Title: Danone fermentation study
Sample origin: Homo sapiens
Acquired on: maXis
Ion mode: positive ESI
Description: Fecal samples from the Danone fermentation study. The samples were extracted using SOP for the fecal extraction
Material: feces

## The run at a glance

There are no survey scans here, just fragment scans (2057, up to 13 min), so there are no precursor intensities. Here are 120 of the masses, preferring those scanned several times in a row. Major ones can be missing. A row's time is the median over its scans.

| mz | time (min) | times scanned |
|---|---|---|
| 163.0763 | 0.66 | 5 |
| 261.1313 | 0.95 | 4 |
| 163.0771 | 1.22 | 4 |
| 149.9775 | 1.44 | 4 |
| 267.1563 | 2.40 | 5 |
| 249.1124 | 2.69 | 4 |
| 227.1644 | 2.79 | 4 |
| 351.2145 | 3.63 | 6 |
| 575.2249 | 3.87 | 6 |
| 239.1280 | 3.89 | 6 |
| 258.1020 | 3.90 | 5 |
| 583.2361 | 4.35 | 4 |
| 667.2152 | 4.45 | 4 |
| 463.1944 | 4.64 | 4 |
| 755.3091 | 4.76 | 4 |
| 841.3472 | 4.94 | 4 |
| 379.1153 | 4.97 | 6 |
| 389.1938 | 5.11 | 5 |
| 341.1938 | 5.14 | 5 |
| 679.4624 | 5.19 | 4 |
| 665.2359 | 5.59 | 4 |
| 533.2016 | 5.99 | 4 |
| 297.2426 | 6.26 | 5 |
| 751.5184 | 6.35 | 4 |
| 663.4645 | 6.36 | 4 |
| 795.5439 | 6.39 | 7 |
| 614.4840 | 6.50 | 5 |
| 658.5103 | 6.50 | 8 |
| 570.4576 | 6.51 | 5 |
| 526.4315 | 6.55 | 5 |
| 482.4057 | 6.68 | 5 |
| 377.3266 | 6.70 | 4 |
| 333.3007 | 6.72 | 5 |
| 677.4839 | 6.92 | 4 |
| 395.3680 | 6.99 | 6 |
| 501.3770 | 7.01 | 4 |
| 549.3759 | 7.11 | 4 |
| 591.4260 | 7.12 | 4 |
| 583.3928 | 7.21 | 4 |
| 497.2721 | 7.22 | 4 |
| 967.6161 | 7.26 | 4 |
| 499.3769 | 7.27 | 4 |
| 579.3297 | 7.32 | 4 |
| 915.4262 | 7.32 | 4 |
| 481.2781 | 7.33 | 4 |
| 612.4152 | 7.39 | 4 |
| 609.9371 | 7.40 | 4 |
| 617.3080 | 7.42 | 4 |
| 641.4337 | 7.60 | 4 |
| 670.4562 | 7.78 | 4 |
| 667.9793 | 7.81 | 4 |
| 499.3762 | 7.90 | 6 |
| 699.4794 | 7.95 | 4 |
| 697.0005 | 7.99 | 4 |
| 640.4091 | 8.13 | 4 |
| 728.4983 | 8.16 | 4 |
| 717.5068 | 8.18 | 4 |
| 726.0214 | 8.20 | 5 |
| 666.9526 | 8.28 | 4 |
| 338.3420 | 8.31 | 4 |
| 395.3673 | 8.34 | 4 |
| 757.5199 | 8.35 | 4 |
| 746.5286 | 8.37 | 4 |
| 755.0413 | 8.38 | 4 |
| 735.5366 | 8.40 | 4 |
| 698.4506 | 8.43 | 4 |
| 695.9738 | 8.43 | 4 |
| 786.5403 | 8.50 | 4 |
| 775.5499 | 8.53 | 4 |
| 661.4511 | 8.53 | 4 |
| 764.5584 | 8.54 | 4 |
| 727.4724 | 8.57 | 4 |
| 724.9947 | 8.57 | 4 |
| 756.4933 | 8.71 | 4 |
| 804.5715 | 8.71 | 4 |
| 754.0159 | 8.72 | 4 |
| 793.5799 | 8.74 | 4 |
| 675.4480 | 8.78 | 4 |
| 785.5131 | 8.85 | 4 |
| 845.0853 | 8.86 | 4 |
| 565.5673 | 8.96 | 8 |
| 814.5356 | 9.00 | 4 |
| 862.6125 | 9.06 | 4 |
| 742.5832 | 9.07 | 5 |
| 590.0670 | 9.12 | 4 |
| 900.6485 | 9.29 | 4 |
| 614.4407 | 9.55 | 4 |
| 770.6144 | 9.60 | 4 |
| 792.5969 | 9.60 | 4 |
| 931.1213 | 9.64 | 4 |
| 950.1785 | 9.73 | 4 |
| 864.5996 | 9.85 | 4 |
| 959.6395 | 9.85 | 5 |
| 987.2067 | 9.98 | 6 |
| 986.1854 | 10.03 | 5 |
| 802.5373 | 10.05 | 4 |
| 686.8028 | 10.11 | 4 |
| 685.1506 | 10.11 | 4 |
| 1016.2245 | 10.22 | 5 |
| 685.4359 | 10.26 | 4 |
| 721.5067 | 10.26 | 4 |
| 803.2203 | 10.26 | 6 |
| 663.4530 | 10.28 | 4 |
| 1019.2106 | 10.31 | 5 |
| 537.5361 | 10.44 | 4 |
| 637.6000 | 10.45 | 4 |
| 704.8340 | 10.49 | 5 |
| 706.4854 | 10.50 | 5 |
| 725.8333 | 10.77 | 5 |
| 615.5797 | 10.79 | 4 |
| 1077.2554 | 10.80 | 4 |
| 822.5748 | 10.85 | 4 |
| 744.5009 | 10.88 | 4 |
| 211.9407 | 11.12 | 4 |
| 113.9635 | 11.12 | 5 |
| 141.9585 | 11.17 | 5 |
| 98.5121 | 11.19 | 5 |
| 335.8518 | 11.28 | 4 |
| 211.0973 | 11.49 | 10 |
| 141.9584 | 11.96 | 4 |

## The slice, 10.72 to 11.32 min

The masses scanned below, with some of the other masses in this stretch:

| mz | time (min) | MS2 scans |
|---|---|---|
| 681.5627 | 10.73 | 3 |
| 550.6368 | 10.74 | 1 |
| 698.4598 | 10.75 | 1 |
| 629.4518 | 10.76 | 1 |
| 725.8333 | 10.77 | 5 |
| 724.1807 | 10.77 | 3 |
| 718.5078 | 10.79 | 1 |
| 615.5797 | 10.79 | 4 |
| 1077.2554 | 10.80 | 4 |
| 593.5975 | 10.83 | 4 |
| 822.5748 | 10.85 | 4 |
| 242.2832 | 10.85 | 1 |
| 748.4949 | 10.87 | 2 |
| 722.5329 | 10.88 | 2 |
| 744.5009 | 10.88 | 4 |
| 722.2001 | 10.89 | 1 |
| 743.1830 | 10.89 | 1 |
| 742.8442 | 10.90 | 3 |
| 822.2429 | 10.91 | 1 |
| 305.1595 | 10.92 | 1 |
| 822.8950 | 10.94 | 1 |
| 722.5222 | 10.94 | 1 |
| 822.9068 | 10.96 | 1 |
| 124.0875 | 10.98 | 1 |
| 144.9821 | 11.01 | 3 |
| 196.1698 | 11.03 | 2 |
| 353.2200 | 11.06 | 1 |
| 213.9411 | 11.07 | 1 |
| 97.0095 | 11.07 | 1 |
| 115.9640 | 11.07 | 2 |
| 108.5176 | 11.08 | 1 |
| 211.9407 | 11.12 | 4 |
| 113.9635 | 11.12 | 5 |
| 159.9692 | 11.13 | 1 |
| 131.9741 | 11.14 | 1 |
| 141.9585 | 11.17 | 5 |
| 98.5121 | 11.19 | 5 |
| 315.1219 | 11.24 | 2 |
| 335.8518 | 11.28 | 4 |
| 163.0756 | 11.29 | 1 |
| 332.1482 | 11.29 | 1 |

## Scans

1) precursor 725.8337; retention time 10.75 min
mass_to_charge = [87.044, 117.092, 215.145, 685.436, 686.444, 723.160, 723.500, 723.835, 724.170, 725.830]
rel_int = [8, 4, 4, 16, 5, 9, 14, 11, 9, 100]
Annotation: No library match. Formula: undetermined. Low-mass fragments fit 87.044 C4H7O2+.

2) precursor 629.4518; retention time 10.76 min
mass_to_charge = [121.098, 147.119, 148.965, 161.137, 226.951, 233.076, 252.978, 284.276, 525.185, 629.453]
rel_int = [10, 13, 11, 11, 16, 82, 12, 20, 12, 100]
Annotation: Best ion formula, uncertain: C37H61N2O6+.

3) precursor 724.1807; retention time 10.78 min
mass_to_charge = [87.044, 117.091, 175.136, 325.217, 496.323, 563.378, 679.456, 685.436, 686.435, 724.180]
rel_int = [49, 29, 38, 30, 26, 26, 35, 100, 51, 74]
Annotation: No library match. Formula: undetermined. Low-mass fragments fit 117.091 C6H13O2+, 87.044 C4H7O2+.

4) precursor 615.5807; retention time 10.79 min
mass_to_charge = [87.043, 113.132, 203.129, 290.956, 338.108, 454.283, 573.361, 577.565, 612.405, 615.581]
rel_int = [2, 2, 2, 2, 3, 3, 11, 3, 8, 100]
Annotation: Best ion formula, uncertain: C38H76N2NaO2+. Another ion of the same compound would help confirm this.

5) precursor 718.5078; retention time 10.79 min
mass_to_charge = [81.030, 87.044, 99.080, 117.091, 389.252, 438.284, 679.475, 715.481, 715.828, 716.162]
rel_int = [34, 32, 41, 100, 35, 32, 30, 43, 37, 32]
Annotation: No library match. Formula: undetermined. Low-mass fragments fit 117.091 C6H13O2+, 87.044 C4H7O2+.

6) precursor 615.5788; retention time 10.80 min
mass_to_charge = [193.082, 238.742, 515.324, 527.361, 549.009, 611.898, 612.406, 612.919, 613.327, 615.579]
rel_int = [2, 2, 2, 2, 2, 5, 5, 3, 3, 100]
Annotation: Best ion formula, uncertain: C38H76N2NaO2+. Another ion of the same compound would help confirm this.

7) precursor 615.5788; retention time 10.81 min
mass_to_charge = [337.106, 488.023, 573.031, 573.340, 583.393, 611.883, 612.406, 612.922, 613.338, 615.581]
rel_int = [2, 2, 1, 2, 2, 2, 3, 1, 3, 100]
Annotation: Best ion formula, uncertain: C38H76N2NaO2+. Another ion of the same compound would help confirm this.

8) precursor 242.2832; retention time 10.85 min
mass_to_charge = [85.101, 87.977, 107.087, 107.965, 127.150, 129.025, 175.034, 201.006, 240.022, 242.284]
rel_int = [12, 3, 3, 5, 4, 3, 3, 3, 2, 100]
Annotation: Best ion formula, uncertain: C16H36N+.

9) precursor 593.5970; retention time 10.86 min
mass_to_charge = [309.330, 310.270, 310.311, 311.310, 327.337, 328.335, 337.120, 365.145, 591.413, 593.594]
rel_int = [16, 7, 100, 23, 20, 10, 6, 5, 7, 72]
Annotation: Tentatively CCCCCCCCCCCCCCCCCC(=O)NCCNC(=O)CCCCCCCCCCCCCCCCC or a related isomer (C38H76N2O2, [M+H]+). A better scan would help confirm this.
Annotated peaks:
593.594 C38H77N2O2+ (precursor)
327.337 C20H43N2O+
310.311 C20H40NO+

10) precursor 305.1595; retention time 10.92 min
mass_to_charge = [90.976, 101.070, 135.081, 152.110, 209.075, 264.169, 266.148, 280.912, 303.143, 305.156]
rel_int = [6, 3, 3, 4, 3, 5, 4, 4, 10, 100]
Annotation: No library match. Formula: undetermined. Low-mass fragments fit 101.070 C4H9N2O+.

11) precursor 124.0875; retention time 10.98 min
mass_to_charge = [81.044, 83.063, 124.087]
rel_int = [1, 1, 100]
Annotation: Best ion formula, uncertain: C6H10N3+. A better scan would help confirm this.

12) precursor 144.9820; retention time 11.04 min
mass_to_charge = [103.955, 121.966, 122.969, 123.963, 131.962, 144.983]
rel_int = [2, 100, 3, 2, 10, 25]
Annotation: Likely inorganic or metal-containing ion.

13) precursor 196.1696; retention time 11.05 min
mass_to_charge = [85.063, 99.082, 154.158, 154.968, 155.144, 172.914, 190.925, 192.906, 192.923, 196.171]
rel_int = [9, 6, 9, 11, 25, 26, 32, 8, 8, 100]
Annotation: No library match. Formula: undetermined. Precursor loses C2H2O to 154.158. Low-mass fragments fit 154.158 C10H20N+.

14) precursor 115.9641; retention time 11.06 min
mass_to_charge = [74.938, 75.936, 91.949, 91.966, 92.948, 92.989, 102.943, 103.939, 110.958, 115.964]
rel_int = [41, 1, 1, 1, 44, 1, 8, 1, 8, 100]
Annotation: Likely inorganic or metal-containing ion.

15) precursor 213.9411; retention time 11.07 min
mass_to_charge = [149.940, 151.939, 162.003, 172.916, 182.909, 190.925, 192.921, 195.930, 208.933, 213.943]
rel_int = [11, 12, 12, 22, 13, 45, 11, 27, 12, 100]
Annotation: Likely inorganic or metal-containing ion.

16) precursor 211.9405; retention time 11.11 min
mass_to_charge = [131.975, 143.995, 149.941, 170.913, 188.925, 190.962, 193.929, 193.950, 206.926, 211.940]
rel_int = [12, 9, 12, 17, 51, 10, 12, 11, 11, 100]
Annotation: Likely inorganic or metal-containing ion.

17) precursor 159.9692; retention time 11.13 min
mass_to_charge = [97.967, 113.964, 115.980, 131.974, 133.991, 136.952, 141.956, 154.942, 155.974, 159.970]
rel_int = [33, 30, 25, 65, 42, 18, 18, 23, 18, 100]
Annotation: Likely inorganic or metal-containing ion.

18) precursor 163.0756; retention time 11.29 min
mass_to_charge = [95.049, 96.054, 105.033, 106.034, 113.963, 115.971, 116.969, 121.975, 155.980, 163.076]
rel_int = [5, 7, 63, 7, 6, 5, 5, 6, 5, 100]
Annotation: Ion C10H11O2+, likely [M+H]+ of C10H10O2; structure open.
Possible structures for C10H10O2 [M+H]+ (probability):
Allyl benzoate, C=CCOC(=O)c1ccccc1, p=38%
1-(7-methoxycyclohepta-1,3,4,6-tetraen-1-yl)ethanone, COC1=CC=C=CC=C1C(C)=O, p=19%
Benzoylacetone, CC(=O)CC(=O)c1ccccc1, p=17%
not listed, p=26%
Annotated peaks:
163.076 C10H11O2+ (precursor)
105.033 C7H5O+ loss of C3H6O
95.049 C6H7O+ loss of C4H4O

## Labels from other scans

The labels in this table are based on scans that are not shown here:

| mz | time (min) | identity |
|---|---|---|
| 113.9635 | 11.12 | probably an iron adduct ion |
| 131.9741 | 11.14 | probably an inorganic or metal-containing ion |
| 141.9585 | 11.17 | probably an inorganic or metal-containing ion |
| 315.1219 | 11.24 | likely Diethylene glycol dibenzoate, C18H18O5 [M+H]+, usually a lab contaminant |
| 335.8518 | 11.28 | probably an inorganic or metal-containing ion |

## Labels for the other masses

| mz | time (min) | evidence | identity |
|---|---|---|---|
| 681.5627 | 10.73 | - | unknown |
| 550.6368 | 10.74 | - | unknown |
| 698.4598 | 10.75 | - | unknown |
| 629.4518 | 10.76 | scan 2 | tentatively C37H61N2O6+ |
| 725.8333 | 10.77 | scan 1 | unknown |
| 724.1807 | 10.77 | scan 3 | unknown |
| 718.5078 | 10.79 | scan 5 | unknown |
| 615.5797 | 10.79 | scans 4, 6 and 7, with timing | probably [M+Na]+ of the molecule that gives 593.5975 (C38H76N2O2), usually a lab contaminant |
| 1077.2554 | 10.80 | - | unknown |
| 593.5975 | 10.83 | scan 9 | tentatively CCCCCCCCCCCCCCCCCC(=O)NCCNC(=O)CCCCCCCCCCCCCCCCC or an isomer, C38H76N2O2 [M+H]+, usually a lab contaminant |
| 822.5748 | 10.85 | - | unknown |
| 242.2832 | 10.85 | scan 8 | tentatively C16H36N+ |
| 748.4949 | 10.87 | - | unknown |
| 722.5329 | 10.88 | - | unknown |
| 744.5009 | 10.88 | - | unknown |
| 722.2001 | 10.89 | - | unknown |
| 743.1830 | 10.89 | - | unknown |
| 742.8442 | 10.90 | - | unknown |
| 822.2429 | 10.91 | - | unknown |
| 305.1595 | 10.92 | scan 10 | unknown |
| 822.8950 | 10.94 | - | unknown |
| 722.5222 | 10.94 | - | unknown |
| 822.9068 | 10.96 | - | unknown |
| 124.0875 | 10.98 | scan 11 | tentatively C6H10N3+ |
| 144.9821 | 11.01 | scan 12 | probably an inorganic or metal-containing ion |
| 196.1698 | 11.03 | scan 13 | unknown |
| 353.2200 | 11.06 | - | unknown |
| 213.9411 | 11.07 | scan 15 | probably an inorganic or metal-containing ion |
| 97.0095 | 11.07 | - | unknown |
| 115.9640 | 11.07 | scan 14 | probably an inorganic or metal-containing ion |
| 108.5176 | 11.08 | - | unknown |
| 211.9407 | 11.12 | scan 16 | probably an inorganic or metal-containing ion |
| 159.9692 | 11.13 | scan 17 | probably an inorganic or metal-containing ion |
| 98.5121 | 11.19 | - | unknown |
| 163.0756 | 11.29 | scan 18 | probably C10H10O2 [M+H]+ |
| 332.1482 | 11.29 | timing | probably [M+NH4]+ of the molecule that gives 315.1219 (likely Diethylene glycol dibenzoate), usually a lab contaminant |

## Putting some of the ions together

- At 10.83 min, 2 masses probably come from one molecule, tentatively CCCCCCCCCCCCCCCCCC(=O)NCCNC(=O)CCCCCCCCCCCCCCCCC or an isomer (C38H76N2O2), usually a lab contaminant: 593.5975 [M+H]+ and 615.5797 [M+Na]+.
- At 11.24 min, 2 masses probably come from one molecule, likely Diethylene glycol dibenzoate (C18H18O5), usually a lab contaminant: 315.1219 [M+H]+ and 332.1482 [M+NH4]+.